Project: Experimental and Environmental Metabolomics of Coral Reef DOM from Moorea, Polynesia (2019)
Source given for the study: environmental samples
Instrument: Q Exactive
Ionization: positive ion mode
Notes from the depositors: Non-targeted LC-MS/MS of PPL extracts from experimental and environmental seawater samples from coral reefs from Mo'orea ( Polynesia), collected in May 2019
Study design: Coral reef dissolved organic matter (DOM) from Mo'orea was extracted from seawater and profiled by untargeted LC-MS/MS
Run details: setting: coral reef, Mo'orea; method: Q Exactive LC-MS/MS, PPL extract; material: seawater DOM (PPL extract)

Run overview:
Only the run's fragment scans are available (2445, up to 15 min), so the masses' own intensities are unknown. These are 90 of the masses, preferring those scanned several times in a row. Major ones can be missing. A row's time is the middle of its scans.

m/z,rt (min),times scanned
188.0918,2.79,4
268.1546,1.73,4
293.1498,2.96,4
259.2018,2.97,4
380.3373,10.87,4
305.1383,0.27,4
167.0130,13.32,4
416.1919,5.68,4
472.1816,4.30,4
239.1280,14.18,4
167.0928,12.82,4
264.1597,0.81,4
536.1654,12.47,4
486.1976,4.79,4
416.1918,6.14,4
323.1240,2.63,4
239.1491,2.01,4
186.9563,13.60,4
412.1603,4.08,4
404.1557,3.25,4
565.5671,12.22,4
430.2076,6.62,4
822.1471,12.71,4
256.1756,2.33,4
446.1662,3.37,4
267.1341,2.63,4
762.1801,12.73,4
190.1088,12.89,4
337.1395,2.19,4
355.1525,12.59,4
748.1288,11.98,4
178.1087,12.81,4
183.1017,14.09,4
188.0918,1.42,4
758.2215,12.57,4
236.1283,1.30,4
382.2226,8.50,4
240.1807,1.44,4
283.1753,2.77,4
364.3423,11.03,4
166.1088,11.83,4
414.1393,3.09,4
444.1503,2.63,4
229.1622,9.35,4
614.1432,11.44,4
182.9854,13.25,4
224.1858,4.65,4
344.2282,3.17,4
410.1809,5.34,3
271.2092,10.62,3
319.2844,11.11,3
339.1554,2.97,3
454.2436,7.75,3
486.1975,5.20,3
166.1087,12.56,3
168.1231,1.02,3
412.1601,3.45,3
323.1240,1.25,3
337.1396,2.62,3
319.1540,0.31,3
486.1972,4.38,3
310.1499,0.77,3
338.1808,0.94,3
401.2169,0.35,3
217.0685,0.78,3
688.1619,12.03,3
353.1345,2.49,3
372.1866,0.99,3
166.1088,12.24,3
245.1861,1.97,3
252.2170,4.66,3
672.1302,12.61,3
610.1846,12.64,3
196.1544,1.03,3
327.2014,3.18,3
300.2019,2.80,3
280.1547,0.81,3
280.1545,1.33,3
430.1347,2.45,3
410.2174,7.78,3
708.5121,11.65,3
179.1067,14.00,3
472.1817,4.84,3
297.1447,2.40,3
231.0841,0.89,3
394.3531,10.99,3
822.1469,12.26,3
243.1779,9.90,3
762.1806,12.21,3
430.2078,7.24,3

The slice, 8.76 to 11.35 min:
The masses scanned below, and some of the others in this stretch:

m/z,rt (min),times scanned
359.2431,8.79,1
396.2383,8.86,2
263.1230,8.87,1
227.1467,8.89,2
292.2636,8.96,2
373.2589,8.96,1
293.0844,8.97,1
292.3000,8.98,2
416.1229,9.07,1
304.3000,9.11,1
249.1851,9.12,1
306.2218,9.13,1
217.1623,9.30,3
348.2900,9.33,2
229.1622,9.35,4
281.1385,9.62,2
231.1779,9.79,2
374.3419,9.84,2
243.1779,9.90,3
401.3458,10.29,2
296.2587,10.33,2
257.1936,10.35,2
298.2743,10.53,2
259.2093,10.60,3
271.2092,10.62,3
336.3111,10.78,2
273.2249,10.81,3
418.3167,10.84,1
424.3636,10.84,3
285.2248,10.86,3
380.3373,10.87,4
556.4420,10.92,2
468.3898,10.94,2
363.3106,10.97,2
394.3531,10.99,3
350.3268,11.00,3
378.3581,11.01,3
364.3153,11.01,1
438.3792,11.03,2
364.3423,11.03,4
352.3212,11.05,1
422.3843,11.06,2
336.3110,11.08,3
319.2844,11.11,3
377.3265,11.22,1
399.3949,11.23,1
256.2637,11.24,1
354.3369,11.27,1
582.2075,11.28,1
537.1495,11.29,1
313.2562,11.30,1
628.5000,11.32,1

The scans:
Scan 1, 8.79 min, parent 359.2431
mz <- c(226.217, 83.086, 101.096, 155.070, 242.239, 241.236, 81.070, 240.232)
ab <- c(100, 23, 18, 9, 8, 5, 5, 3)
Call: Ion formula C19H35O6+; adduct and structure open. This scan alone may not settle the call. Some main peaks are unassigned, so the spectrum may be mixed.

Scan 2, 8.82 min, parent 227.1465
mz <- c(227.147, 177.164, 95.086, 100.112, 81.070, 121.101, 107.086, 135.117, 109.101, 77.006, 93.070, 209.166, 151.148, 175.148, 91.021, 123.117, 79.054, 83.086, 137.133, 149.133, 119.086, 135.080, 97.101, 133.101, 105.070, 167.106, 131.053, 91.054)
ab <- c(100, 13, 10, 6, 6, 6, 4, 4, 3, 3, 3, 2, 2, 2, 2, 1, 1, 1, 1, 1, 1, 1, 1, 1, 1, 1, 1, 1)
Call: C13H23OS+; most likely C13H22OS as [M+H]+. No structure assigned. Estimated probability 0.88.
Peak formulas, by exact mass:
  227.147 C13H23OS+ precursor
  177.164 C13H21+ (loss of H2OS)
  175.148 C13H19+
  151.148 C11H19+ (loss of C2H4OS)
  149.133 C11H17+ (loss of C2H6OS)
  137.133 C10H17+ (loss of C3H6OS)
  135.117 C10H15+ (loss of C3H8OS)
  135.080 C9H11O+
  133.101 C10H13+
  131.053 C6H11OS+ (loss of C7H12)
  123.117 C9H15+
  121.101 C9H13+
  119.086 C9H11+
  109.101 C8H13+
  107.086 C8H11+
  105.070 C8H9+
  97.101 C7H13+
  95.086 C7H11+
  93.070 C7H9+
  91.054 C7H7+
  91.021 C3H7OS+
  83.086 C6H11+
  81.070 C6H9+
  79.054 C6H7+
  77.006 C2H5OS+

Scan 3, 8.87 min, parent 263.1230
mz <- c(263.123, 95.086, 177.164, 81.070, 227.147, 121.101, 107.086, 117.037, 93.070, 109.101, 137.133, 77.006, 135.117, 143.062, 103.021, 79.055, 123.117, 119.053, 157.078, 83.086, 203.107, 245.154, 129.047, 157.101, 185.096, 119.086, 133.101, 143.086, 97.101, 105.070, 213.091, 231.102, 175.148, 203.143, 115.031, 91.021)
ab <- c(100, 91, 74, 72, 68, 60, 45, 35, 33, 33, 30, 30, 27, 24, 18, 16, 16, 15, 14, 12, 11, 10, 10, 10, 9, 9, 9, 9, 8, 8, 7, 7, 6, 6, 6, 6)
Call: Best ion formula, uncertain: C13H24ClOS+. Estimated probability 0.53.
Peak formulas, by exact mass:
  263.123 C13H24ClOS+ precursor
  227.147 C13H23OS+ (loss of HCl)
  177.164 C13H21+
  175.148 C13H19+
  157.078 C9H14Cl+
  143.062 C8H12Cl+
  137.133 C10H17+
  135.117 C10H15+
  133.101 C10H13+
  129.047 C7H10Cl+
  123.117 C9H15+
  121.101 C9H13+
  119.086 C9H11+
  119.053 C5H11OS+
  117.037 C5H9OS+
  115.031 C6H8Cl+
  109.101 C8H13+
  107.086 C8H11+
  105.070 C8H9+
  103.021 C4H7OS+
  97.101 C7H13+
  95.086 C7H11+
  93.070 C7H9+
  91.021 C3H7OS+
  83.086 C6H11+
  81.070 C6H9+
  79.055 C6H7+
  77.006 C2H5OS+

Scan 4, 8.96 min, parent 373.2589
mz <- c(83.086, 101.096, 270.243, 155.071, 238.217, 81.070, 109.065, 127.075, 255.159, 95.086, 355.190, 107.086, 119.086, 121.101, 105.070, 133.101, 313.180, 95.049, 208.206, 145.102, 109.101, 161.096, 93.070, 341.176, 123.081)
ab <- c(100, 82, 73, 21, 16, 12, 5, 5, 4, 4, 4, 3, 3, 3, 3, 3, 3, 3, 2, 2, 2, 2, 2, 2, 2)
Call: Tentatively bis(6-hydroxyhexyl) cyclohexane-1,2-dicarboxylate, O=C(OCCCCCCO)C1CCCCC1C(=O)OCCCCCCO or a related isomer (C20H36O6, [M+H]+). Estimated probability 0.51.
Candidates for C20H36O6 [M+H]+, with the chance of each:
  bis(6-hydroxyhexyl) cyclohexane-1,2-dicarboxylate, O=C(OCCCCCCO)C1CCCCC1C(=O)OCCCCCCO: 0.43
  something else: 0.57
Peak formulas, by exact mass:
  255.159 C14H23O4+
  155.071 C8H11O3+
  127.075 C7H11O2+
  109.065 C7H9O+
  101.096 C6H13O+
  83.086 C6H11+
  81.070 C6H9+

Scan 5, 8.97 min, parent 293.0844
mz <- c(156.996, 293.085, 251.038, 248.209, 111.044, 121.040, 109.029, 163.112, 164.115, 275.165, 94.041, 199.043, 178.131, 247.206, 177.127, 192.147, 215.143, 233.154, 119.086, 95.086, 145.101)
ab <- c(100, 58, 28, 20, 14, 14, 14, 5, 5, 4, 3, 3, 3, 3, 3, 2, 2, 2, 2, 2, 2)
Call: [M+H]+ of C15H16O4S; best candidate, uncertain: 4-((4-Isopropoxyphenyl)sulfonyl)phenol, CC(C)Oc1ccc(S(=O)(=O)c2ccc(O)cc2)cc1. Estimated probability 0.53. Likely class: Benzene and substituted derivatives.
Candidates for C15H16O4S [M+H]+, with the chance of each:
  4-((4-Isopropoxyphenyl)sulfonyl)phenol, CC(C)Oc1ccc(S(=O)(=O)c2ccc(O)cc2)cc1: 0.53
  something else: 0.47
Peak formulas, by exact mass:
  293.085 C15H17O4S+ precursor
  251.038 C12H11O4S+ (loss of C3H6)
  163.112 C11H15O+
  156.996 C6H5O3S+
  111.044 C6H7O2+
  109.029 C6H5O2+

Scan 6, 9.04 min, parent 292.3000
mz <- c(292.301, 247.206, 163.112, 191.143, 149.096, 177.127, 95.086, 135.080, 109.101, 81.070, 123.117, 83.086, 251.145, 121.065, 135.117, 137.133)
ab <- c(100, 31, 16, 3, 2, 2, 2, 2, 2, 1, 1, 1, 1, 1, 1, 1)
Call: By mass alone: 109.101 C8H13+, 95.086 C7H11+.

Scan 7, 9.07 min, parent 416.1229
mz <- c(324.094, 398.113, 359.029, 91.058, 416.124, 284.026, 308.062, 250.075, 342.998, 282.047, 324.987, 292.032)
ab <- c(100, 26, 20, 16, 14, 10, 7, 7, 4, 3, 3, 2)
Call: Neutral losses: H2O to 398.113. Tentative formulas, best first: C14H26NO11S+, score 0.09.

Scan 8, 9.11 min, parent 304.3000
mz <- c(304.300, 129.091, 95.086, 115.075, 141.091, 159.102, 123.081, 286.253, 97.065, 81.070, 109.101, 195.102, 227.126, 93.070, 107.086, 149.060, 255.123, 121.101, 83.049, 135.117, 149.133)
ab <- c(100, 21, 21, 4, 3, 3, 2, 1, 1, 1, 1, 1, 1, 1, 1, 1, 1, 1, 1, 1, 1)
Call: Best ion formula, uncertain: C21H38N+. This scan alone may not settle the call.

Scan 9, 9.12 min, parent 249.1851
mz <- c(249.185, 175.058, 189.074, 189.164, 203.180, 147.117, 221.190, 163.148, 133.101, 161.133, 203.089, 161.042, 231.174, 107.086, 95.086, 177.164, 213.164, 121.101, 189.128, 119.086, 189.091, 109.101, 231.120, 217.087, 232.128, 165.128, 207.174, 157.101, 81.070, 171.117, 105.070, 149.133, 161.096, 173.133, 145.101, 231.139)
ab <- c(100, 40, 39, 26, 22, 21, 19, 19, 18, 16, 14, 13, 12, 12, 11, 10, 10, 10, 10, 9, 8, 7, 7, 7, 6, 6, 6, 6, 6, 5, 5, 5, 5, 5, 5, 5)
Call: Ion formula C16H25O2+; adduct and structure open. Estimated probability 1.00.
Peak formulas, by exact mass:
  249.185 C16H25O2+ precursor
  231.174 C16H23O+ (loss of H2O)
  221.190 C15H25O+ (loss of CO)
  213.164 C16H21+ (loss of 2 H2O)
  207.174 C14H23O+ (loss of C2H2O)
  203.180 C15H23+ (loss of CH2O2)
  189.164 C14H21+ (loss of C2H4O2)
  189.128 C13H17O+ (loss of C3H8O)
  177.164 C13H21+ (loss of C3H4O2)
  173.133 C13H17+ (loss of C3H8O2)
  171.117 C13H15+
  165.128 C11H17O+ (loss of C5H8O)
  163.148 C12H19+ (loss of C4H6O2)
  161.133 C12H17+ (loss of C4H8O2)
  161.096 C11H13O+ (loss of C5H12O)
  149.133 C11H17+
  147.117 C11H15+
  145.101 C11H13+
  133.101 C10H13+
  121.101 C9H13+
  119.086 C9H11+
  109.101 C8H13+
  107.086 C8H11+
  105.070 C8H9+
  95.086 C7H11+
  81.070 C6H9+

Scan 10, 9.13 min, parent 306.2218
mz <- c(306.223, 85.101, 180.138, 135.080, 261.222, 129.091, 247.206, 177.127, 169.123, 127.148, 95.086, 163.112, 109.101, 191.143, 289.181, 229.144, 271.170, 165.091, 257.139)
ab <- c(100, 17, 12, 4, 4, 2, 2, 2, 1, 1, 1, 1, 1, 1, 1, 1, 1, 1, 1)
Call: By mass alone: 129.091 C7H13O2+, 127.148 C9H19+, 95.086 C7H11+, 85.101 C6H13+.

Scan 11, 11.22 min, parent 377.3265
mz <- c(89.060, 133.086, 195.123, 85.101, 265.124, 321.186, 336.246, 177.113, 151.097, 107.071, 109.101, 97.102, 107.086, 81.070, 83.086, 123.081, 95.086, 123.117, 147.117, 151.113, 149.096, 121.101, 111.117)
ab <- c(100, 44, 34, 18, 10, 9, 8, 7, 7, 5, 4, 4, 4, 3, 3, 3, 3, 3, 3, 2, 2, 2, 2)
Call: Tentatively 2-[2-[2-(2-tridecoxyethoxy)ethoxy]ethoxy]ethanol, CCCCCCCCCCCCCOCCOCCOCCOCCO or a related isomer (C21H44O5, [M+H]+). Estimated probability 0.61. Likely class: Organooxygen compounds.
Peak formulas, by exact mass:
  195.123 C8H19O5+
  151.097 C6H15O4+
  109.101 C8H13+
  107.071 C4H11O3+
  97.102 C7H13+
  85.101 C6H13+

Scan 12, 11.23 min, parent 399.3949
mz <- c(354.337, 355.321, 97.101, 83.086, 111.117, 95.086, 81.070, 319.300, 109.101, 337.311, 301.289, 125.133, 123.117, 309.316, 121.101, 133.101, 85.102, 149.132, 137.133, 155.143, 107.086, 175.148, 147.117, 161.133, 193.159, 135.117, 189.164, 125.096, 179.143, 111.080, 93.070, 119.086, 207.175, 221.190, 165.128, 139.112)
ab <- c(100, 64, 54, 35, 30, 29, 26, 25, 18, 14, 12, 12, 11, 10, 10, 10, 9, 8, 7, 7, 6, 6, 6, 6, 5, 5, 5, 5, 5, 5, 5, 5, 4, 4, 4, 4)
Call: Neutral losses: C2H7N to 354.337. By mass alone: 161.133 C12H17+, 155.143 C10H19O+, 149.132 C11H17+, 147.117 C11H15+, 137.133 C10H17+, 135.117 C10H15+, 133.101 C10H13+, 125.133 C9H17+, 125.096 C8H13O+, 123.117 C9H15+, 121.101 C9H13+, 111.117 C8H15+, 109.101 C8H13+, 107.086 C8H11+, 97.101 C7H13+, 95.086 C7H11+, 85.102 C6H13+, 83.086 C6H11+, 81.070 C6H9+.

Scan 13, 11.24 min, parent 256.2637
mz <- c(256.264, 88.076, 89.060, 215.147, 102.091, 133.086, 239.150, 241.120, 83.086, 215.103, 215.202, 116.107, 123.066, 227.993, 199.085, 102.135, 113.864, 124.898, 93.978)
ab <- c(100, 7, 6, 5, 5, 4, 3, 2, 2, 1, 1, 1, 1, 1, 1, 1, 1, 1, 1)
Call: Ion formula C16H34NO+; adduct and structure open. This scan alone may not settle the call.

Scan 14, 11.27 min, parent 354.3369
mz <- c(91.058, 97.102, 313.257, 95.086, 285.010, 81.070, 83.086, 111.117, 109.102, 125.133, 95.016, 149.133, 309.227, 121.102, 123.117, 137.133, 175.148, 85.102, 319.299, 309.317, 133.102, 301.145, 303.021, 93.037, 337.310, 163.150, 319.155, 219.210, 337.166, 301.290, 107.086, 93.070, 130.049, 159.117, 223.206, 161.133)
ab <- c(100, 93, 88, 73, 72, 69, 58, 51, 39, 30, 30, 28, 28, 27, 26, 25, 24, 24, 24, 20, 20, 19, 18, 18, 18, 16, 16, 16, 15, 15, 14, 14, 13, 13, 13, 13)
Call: Ion formula C22H44NO2+; adduct and structure open. This scan alone may not settle the call. Estimated probability 0.90.
Peak formulas, by exact mass:
  337.310 C22H41O2+ (loss of NH3)
  319.299 C22H39O+ (loss of H2O + NH3)
  301.290 C22H37+ (loss of 2 H2O + NH3)
  223.206 C15H27O+
  175.148 C13H19+
  161.133 C12H17+
  159.117 C12H15+
  149.133 C11H17+
  137.133 C10H17+
  133.102 C10H13+
  125.133 C9H17+
  123.117 C9H15+
  121.102 C9H13+
  111.117 C8H15+
  109.102 C8H13+
  107.086 C8H11+
  97.102 C7H13+
  95.086 C7H11+
  93.070 C7H9+
  85.102 C6H13+
  83.086 C6H11+
  81.070 C6H9+

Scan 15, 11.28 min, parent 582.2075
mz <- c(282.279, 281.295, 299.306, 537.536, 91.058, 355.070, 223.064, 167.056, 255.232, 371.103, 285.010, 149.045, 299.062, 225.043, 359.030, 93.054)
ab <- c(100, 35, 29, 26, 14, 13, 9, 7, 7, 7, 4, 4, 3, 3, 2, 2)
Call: Likely siloxane background ion. This scan alone may not settle the call. Estimated probability 0.93.

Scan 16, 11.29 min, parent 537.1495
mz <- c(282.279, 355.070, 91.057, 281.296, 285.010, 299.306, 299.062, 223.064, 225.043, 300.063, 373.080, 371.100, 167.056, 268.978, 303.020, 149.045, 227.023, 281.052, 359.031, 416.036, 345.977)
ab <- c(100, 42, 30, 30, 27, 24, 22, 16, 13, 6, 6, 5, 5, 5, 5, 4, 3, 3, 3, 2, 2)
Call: Likely siloxane background ion. Estimated probability 0.95.

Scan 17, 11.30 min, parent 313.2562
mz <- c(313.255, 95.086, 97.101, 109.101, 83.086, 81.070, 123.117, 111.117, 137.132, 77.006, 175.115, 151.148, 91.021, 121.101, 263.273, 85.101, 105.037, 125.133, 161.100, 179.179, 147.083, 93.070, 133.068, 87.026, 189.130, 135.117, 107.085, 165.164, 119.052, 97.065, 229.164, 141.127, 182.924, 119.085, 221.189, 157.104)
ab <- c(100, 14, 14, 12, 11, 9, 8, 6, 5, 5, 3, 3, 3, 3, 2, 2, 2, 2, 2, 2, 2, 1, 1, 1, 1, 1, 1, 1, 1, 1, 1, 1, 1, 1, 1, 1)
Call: Best ion formula, uncertain: C19H37OS+. Estimated probability 0.85.
Peak formulas, by exact mass:
  313.255 C19H37OS+ precursor
  263.273 C19H35+ (loss of H2OS)
  221.189 C15H25O+
  189.130 C10H21OS+
  179.179 C13H23+
  175.115 C9H19OS+
  165.164 C12H21+
  161.100 C8H17OS+
  157.104 C9H17S+
  151.148 C11H19+
  147.083 C7H15OS+
  141.127 C9H17O+
  137.132 C10H17+
  135.117 C10H15+
  133.068 C6H13OS+
  125.133 C9H17+
  123.117 C9H15+
  121.101 C9H13+
  119.085 C9H11+
  119.052 C5H11OS+
  111.117 C8H15+
  109.101 C8H13+
  107.085 C8H11+
  105.037 C4H9OS+
  97.101 C7H13+
  97.065 C6H9O+
  95.086 C7H11+
  93.070 C7H9+
  91.021 C3H7OS+
  87.026 C4H7S+
  85.101 C6H13+
  83.086 C6H11+
  81.070 C6H9+
  77.006 C2H5OS+

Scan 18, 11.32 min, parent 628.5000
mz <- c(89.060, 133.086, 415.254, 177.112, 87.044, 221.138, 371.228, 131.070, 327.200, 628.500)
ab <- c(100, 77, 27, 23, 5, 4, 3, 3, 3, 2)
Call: Tentatively CCCCCCCCCCCCCCOCCOCCOCCOCCOCCOCCOCCOCCOCCO or a related isomer (C32H66O10, [M+NH4]+). Estimated probability 0.66. Likely class: Organooxygen compounds.
Peak formulas, by exact mass:
  628.500 C32H70NO10+ precursor
  415.254 C18H39O10+
  221.138 C10H21O5+
  177.112 C8H17O4+
  133.086 C6H13O3+
  89.060 C4H9O2+
  87.044 C4H7O2+

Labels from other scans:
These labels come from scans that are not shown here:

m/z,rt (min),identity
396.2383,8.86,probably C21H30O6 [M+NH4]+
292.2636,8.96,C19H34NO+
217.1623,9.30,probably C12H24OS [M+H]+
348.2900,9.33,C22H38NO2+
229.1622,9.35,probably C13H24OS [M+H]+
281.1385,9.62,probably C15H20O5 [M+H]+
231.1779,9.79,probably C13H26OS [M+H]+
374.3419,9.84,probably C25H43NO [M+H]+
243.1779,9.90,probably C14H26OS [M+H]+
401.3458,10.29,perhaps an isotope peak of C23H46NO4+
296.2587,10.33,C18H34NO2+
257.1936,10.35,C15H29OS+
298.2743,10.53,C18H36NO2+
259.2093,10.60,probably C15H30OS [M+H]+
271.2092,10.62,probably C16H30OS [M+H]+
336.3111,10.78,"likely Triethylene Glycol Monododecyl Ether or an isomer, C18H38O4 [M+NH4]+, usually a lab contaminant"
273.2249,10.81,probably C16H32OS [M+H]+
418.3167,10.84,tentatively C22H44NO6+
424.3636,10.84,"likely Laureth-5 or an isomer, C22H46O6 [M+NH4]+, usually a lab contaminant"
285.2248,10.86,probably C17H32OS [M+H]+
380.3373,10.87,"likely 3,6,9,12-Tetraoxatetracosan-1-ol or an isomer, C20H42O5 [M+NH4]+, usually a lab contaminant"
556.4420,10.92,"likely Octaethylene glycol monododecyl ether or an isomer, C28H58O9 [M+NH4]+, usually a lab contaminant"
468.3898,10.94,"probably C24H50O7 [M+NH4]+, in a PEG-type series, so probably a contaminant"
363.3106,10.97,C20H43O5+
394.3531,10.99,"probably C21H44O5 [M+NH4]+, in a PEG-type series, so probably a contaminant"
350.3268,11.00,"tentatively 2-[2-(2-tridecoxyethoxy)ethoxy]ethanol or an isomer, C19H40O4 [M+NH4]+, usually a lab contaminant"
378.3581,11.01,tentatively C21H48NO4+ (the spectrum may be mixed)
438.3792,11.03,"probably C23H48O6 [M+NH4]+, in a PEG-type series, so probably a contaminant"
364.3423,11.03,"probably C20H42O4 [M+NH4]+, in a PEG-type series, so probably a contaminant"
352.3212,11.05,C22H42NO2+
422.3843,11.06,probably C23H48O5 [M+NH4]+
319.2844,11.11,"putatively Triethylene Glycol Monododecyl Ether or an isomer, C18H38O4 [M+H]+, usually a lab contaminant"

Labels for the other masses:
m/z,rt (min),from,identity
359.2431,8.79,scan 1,probably C19H35O6+ (the spectrum may be mixed)
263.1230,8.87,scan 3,tentatively C13H24ClOS+
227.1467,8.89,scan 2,probably C13H22OS [M+H]+
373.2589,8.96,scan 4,"tentatively bis(6-hydroxyhexyl) cyclohexane-1,2-dicarboxylate or an isomer, C20H36O6 [M+H]+"
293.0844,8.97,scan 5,"tentatively 4-((4-Isopropoxyphenyl)sulfonyl)phenol, C15H16O4S [M+H]+, usually a lab contaminant"
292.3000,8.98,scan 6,unlabelled
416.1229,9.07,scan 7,unlabelled
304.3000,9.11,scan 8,tentatively C21H38N+
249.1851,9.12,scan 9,C16H25O2+
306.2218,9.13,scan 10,unlabelled
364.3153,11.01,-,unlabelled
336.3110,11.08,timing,"probably [M+NH4]+ of the molecule that gives 319.2844 (putatively Triethylene Glycol Monododecyl Ether or an isomer), usually a lab contaminant"
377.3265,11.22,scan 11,"tentatively 2-[2-[2-(2-tridecoxyethoxy)ethoxy]ethoxy]ethanol or an isomer, C21H44O5 [M+H]+, usually a lab contaminant"
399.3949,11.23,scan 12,unlabelled
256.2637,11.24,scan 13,probably C16H34NO+
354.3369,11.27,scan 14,probably C22H44NO2+
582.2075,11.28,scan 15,probably a siloxane background ion
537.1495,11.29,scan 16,probably a siloxane background ion
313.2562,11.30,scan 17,tentatively C19H37OS+
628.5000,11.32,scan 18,"tentatively CCCCCCCCCCCCCCOCCOCCOCCOCCOCCOCCOCCOCCOCCO or an isomer, C32H66O10 [M+NH4]+, usually a lab contaminant"

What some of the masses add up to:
- At 11.11 min, 2 masses probably come from one molecule, putatively Triethylene Glycol Monododecyl Ether or an isomer (C18H38O4), usually a lab contaminant: 319.2844 [M+H]+ and 336.3110 [M+NH4]+.